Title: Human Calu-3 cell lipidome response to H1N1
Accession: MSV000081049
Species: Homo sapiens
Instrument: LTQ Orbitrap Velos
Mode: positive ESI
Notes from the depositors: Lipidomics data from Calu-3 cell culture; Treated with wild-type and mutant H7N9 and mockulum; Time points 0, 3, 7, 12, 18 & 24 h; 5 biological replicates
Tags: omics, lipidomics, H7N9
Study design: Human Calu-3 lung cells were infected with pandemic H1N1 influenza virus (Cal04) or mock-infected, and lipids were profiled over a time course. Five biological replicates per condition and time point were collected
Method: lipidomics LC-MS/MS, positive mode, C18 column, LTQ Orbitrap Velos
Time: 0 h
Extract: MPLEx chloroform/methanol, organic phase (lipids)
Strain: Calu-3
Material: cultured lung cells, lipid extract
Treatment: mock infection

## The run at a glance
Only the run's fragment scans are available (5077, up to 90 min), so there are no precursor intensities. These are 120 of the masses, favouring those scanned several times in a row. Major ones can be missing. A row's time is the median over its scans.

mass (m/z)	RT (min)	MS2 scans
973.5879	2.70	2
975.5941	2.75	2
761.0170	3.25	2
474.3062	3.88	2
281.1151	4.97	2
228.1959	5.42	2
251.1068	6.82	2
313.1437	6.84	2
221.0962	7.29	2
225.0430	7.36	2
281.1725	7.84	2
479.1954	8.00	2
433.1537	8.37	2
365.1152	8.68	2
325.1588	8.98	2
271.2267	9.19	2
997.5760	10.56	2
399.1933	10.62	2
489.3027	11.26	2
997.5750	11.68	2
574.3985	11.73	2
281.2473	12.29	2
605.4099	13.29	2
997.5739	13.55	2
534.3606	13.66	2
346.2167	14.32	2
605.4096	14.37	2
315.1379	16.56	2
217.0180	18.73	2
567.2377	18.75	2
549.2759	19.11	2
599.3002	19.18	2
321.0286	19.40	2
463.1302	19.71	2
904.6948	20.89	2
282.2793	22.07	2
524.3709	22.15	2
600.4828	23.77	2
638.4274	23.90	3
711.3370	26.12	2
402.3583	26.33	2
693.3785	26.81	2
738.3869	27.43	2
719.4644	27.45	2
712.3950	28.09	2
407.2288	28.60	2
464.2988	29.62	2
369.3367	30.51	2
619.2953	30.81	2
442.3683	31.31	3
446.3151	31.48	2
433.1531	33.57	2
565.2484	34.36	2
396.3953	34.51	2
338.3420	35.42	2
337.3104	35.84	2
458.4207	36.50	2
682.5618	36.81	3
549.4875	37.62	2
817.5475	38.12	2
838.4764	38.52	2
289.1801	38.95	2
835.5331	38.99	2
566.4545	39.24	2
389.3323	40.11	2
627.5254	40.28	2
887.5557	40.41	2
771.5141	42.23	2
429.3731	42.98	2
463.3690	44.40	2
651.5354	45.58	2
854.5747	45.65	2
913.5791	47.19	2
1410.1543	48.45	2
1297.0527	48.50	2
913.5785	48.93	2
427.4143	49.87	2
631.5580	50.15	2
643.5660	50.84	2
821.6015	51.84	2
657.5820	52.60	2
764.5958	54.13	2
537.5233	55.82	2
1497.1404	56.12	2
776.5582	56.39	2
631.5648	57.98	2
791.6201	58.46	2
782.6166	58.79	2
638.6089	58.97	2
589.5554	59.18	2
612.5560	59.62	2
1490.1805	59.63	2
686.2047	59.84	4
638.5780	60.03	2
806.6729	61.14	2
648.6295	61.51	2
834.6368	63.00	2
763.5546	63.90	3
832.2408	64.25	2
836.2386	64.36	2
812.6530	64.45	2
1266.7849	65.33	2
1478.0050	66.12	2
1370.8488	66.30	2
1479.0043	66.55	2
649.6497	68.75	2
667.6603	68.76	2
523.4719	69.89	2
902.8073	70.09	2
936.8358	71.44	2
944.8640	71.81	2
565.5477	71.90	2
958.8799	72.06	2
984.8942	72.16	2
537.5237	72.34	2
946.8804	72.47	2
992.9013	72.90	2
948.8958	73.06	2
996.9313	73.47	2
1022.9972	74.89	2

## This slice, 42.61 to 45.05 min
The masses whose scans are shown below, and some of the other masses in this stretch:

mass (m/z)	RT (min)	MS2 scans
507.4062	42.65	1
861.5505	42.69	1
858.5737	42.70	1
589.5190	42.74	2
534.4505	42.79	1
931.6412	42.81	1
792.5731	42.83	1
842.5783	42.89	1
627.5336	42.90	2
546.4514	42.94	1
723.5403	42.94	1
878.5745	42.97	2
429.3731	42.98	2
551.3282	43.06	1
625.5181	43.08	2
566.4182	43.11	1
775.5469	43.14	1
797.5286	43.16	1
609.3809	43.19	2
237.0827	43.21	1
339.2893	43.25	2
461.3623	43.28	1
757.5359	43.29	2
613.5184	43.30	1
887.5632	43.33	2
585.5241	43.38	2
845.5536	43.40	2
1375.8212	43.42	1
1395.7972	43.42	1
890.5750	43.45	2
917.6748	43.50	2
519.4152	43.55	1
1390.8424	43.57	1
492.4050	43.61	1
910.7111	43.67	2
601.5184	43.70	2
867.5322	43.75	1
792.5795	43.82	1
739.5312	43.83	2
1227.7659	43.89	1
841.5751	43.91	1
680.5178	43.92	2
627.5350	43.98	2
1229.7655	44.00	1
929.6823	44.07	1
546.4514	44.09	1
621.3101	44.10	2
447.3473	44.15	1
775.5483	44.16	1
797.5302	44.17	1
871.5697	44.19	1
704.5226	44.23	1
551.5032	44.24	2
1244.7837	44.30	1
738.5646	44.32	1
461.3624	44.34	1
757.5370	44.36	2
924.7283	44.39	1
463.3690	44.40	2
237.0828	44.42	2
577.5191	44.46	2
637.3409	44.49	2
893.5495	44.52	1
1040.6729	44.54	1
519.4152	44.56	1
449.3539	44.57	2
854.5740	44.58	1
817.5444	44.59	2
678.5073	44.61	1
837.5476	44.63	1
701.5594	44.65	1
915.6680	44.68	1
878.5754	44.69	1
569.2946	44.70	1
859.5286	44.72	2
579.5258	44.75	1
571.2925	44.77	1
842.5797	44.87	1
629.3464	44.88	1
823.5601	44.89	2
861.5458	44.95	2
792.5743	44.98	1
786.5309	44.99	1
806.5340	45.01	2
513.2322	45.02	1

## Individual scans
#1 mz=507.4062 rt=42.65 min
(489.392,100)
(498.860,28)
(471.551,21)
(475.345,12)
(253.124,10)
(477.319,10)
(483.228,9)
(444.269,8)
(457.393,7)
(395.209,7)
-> Formula candidates: C31H55O5+ 0.23.

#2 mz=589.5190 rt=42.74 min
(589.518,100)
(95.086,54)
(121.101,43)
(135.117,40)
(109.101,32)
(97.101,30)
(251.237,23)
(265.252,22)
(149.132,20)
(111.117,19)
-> Assigned product ions: 135.117 C10H15+, 121.101 C9H13+, 109.101 C8H13+, 95.086 C7H11+. Composition C38H69O4+; not identified further.

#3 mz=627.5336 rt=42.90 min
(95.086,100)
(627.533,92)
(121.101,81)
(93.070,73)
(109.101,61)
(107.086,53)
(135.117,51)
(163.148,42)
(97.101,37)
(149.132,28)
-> Assigned ions: 121.101 C9H13+, 95.086 C7H11+, 93.070 C7H9+. Ion C41H71O4+, likely [M+H-H2O]+ of C41H72O5; structure open.

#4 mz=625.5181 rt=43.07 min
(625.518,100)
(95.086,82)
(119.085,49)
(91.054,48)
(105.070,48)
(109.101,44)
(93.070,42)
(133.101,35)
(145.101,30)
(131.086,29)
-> Fragment formulas: 119.085 C9H11+, 95.086 C7H11+. Ion C41H69O4+, likely [M+H-H2O]+ of C41H70O5; structure open.

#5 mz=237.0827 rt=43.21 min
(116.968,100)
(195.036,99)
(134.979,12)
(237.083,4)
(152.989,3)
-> Likely inorganic or metal-containing ion.

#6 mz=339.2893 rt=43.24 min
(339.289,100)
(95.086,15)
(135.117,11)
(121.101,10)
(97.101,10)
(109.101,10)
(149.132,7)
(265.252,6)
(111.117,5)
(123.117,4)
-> Fragments: 135.117 C10H15+, 95.086 C7H11+. Composition C21H39O3+; not identified further.

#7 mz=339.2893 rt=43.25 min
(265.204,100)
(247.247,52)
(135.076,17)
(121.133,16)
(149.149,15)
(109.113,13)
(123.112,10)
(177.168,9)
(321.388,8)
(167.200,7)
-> Composition C21H39O3+; not identified further. This scan alone may not settle the call. Some main peaks are unassigned, so the spectrum may be mixed.

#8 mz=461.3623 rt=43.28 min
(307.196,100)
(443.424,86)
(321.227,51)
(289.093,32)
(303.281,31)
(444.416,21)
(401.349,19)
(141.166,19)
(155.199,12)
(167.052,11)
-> Tentative composition C29H49O4+. This scan alone may not settle the call. Some main peaks are unassigned, so the spectrum may be mixed.

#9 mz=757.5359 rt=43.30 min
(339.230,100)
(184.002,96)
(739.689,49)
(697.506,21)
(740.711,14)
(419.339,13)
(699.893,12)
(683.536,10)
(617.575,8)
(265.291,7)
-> Tentative composition C42H78O9P+. This scan alone may not settle the call.

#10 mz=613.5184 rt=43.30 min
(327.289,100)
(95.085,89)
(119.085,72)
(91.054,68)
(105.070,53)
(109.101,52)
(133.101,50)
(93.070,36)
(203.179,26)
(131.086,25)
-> Assigned product ions: 327.289 C20H39O3+, 119.085 C9H11+, 95.085 C7H11+. Tentative composition C40H69O4+.

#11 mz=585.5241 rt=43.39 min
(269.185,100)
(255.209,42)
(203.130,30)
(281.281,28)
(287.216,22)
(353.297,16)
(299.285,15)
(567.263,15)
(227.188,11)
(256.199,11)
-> Tentative composition C39H69O3+. This scan alone may not settle the call. Some main peaks are unassigned, so the spectrum may be mixed.

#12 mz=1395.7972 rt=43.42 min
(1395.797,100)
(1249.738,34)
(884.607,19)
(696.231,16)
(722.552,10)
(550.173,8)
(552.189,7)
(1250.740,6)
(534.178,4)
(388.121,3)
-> Precursor loses C6H10O4 to 1249.738. [M+Na]+ of C66H120N2O27; a weak lead is CCCCCCCCCCCCCC=CC(O)C(COC1OC(CO)C(OC2OC(CO)C(O)C(OC3OC(CO)C(OC4OC(CO)C(O)C(O)C4OC4OC(C)C(O)C(O)C4O)C(O)C3NC(C)=O)C2O)C(O)C1O)NC(=O)CCCCCCCCCCCCCCC or something close to it.

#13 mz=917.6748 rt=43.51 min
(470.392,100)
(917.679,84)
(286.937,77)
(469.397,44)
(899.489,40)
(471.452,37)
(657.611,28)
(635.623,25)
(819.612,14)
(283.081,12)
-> Tentative composition C53H94N2O8P+.

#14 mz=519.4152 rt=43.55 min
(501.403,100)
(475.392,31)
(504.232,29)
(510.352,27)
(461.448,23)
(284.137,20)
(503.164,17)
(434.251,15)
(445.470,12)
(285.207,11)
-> Precursor loses H2O to 501.403. Assigned product ions: 501.403 C31H53N2O3+, 285.207 C16H29O4+. Tentative composition C31H55N2O4+.

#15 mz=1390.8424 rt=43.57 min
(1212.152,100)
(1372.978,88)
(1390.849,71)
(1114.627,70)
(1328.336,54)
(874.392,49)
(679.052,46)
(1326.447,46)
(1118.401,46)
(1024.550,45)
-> Composition C66H124N3O27+; not identified further. This ion alone may not settle the call. Some main peaks are unassigned, so the spectrum may be mixed.

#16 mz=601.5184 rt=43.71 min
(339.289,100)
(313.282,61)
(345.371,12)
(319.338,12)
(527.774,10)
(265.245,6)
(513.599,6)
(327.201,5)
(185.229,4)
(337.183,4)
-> Tentative composition C39H69O4+.

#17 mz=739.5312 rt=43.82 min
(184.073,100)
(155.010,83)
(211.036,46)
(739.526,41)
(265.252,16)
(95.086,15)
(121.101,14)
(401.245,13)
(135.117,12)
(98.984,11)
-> Fragments with one fitting formula: 135.117 C10H15+, 121.101 C9H13+, 95.086 C7H11+.

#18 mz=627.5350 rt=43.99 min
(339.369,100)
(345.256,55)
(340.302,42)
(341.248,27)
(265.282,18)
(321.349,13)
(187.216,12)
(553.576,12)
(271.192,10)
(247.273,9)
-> Composition C41H71O4+; not identified further. This scan alone may not settle the call. Some main peaks are unassigned, so the spectrum may be mixed.

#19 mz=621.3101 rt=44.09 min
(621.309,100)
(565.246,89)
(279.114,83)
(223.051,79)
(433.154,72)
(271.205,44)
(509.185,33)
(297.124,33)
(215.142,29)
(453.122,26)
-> Precursor loses C4H8 to 565.246. Peaks explained: 565.246 C29H43O7P2+, 279.114 C15H20O3P+, 223.051 C11H12O3P+. Tentative composition C33H51O7P2+.
Possible structures for C33H50O7P2 [M+H]+ (probability):
CC(C)(C)c1ccc(OP2OCC3(CO2)COP(=O)(Oc2ccc(C(C)(C)C)cc2C(C)(C)C)OC3)c(C(C)(C)C)c1 (11%)
CC(C)(C)c1ccc(OP2(=O)OCC3(CO2)COP(=O)(c2ccc(C(C)(C)C)cc2C(C)(C)C)OC3)c(C(C)(C)C)c1 (in silico) (3%)
not listed (86%)

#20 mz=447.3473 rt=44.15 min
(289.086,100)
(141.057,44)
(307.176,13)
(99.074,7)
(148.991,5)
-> Tentative composition C28H47O4+. This scan alone may not settle the call. Some main peaks are unassigned, so the spectrum may be mixed.

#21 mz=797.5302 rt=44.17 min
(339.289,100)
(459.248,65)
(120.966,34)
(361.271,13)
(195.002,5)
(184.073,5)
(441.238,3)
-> Tentative composition C42H79NaO10P+.

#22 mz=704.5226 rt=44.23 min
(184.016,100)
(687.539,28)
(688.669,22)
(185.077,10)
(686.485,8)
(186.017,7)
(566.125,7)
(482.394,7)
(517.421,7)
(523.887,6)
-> Fragments: 186.017 C3H9NO6P+, 184.016 C7H7NO3P+. Likely the lipid PC 30:1 (C38H74NO8P, [M+H]+).

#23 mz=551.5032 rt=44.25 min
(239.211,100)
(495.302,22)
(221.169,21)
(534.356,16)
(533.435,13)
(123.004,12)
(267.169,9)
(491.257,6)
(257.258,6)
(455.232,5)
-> Composition C35H67O4+; not identified further. This scan alone may not settle the call.

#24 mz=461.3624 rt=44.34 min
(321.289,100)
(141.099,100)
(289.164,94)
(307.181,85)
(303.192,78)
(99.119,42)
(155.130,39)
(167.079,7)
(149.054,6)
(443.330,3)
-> Tentative composition C29H49O4+. This ion alone may not settle the call. Some main peaks are unassigned, so the spectrum may be mixed.

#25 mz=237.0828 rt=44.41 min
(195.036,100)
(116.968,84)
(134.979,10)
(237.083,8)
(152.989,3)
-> Likely inorganic or metal-containing ion.

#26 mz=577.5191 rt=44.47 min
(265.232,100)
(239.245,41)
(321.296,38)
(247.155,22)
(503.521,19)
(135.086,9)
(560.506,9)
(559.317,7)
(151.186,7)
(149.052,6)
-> Composition C37H69O4+; not identified further. This scan alone may not settle the call.

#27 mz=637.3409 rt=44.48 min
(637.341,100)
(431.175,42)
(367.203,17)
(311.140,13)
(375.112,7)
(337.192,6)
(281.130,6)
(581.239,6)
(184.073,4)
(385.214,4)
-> Formula candidates: C34H55O7P2+ 0.71. Top candidate: [M+H]+ of C34H54O7P2. If C34H55O7P2+: assigned product ions: 431.175 C20H33O6P2+, 367.203 C20H32O4P+, 311.140 C16H24O4P+.

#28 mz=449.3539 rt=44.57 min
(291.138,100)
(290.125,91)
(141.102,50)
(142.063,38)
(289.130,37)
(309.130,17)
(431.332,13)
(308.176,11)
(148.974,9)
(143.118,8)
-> Fragments with one fitting formula: 143.118 C7H15N2O+, 141.102 C7H13N2O+.

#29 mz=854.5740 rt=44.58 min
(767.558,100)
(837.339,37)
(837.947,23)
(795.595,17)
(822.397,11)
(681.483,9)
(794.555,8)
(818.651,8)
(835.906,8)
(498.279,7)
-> Tentative composition C43H85NO13P+. This ion alone may not settle the call.

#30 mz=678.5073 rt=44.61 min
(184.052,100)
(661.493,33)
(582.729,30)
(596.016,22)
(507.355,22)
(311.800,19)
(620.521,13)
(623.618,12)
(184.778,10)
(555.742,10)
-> Tentative composition C36H73NO8P+.

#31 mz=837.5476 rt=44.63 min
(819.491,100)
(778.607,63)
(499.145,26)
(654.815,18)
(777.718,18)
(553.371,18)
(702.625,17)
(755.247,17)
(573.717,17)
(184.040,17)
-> Tentative composition C43H82O13P+. This ion alone may not settle the call.

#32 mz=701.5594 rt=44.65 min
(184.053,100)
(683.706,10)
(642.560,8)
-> Ion C39H78N2O6P+, likely [M+H]+ of C39H77N2O6P; structure open. This scan alone may not settle the call.

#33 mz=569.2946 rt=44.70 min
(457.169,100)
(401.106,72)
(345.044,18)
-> Formula candidates: C29H45O11+ 0.26.

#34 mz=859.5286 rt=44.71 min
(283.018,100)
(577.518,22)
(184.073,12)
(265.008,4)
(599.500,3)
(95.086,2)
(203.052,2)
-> Ion C43H81NaO13P+, likely [M+Na]+ of C43H81O13P; structure open.

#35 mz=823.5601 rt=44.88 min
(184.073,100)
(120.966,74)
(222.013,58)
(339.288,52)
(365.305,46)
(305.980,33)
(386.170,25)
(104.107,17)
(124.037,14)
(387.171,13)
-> Fragments with one fitting formula: 104.107 C5H14NO+. Commonly read as 104.107 (choline), though other structures fit.

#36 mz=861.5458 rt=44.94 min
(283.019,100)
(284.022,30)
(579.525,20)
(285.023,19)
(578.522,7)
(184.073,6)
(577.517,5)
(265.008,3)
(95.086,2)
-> A weak lead: PI 34:0, C43H83O13P, [M+Na]+.

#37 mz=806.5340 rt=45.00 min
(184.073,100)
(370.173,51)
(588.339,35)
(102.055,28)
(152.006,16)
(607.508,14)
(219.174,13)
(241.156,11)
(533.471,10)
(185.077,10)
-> Assigned product ions: 241.156 C10H26O4P+, 219.174 C15H23O+, 184.073 C5H15NO4P+, 102.055 C4H8NO2+. Tentative composition C45H77NO9P+.

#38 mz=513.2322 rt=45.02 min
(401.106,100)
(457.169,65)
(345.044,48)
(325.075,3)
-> Precursor loses C4H8 to 457.169. Formula candidates: C25H37O11+ 0.72; C38H29N2+ 0.17. Top candidate: [M+H]+ of C25H36O11. If C25H37O11+: fragments: 457.169 C21H29O11+, 401.106 C17H21O11+.

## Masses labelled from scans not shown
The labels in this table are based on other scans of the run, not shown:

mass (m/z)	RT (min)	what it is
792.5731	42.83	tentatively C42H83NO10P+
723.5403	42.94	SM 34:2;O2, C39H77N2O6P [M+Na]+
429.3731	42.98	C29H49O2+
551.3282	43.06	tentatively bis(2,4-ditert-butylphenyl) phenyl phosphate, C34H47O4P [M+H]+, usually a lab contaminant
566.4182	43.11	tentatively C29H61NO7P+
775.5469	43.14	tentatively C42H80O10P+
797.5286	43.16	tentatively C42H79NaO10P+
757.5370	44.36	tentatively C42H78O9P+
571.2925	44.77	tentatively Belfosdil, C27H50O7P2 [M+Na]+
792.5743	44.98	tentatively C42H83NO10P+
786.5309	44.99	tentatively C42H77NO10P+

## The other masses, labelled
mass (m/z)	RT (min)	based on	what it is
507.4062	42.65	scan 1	unknown
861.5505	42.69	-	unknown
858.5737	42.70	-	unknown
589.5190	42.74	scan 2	C38H69O4+
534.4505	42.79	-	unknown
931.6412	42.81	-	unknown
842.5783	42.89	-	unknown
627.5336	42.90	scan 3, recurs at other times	probably C41H72O5 [M+H-H2O]+ (perhaps background, or a peak's tail)
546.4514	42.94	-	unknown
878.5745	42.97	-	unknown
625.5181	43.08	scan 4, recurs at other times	probably C41H70O5 [M+H-H2O]+ (perhaps background, or a peak's tail)
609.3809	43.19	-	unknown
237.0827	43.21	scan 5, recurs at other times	probably an inorganic or metal-containing ion (perhaps background, or a peak's tail)
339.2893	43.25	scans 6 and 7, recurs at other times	C21H39O3+ (perhaps background, or a peak's tail)
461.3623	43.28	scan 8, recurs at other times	tentatively C29H49O4+ (the spectrum may be mixed) (perhaps background, or a peak's tail)
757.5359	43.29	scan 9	tentatively C42H78O9P+
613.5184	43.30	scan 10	tentatively C40H69O4+
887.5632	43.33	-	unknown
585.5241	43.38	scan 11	tentatively C39H69O3+ (the spectrum may be mixed)
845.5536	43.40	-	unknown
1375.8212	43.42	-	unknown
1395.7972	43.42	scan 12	tentatively CCCCCCCCCCCCCC=CC(O)C(COC1OC(CO)C(OC2OC(CO)C(O)C(OC3OC(CO)C(OC4OC(CO)C(O)C(O)C4OC4OC(C)C(O)C(O)C4O)C(O)C3NC(C)=O)C2O)C(O)C1O)NC(=O)CCCCCCCCCCCCCCC or an isomer, C66H120N2O27 [M+Na]+
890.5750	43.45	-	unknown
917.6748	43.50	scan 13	tentatively C53H94N2O8P+
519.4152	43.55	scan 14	tentatively C31H55N2O4+
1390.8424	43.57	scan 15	probably C66H124N3O27+ (the spectrum may be mixed)
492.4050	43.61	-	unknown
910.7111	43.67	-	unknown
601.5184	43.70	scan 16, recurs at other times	tentatively C39H69O4+ (perhaps background, or a peak's tail)
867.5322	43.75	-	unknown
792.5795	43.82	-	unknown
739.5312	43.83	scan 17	unknown
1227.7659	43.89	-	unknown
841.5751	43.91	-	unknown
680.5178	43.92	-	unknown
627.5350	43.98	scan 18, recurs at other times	probably C41H71O4+ (the spectrum may be mixed) (perhaps background, or a peak's tail)
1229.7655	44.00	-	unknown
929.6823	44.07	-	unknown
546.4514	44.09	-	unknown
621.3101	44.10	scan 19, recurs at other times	tentatively C33H51O7P2+ (perhaps background, or a peak's tail)
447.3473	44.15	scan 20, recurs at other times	tentatively C28H47O4+ (the spectrum may be mixed) (perhaps background, or a peak's tail)
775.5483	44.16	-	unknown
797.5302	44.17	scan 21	tentatively C42H79NaO10P+
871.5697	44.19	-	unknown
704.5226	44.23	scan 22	likely PC 30:1, C38H74NO8P [M+H]+
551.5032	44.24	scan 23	probably C35H67O4+
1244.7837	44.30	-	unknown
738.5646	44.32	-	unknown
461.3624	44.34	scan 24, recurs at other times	tentatively C29H49O4+ (the spectrum may be mixed) (perhaps background, or a peak's tail)
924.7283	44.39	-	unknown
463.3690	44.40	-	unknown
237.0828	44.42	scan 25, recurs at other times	probably an inorganic or metal-containing ion (perhaps background, or a peak's tail)
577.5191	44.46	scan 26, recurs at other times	probably C37H69O4+ (perhaps background, or a peak's tail)
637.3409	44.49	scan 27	unknown
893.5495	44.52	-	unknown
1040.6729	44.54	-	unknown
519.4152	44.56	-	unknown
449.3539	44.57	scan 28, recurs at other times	unknown (perhaps background, or a peak's tail)
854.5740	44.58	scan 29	tentatively C43H85NO13P+
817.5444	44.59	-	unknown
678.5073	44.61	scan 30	tentatively C36H73NO8P+
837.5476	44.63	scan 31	tentatively C43H82O13P+
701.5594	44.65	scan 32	probably C39H77N2O6P [M+H]+
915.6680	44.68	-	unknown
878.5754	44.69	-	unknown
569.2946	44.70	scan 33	unknown
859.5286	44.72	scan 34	probably C43H81O13P [M+Na]+
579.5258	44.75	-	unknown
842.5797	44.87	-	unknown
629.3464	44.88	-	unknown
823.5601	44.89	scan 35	unknown
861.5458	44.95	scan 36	tentatively PI 34:0, C43H83O13P [M+Na]+
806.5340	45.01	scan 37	tentatively C45H77NO9P+
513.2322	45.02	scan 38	unknown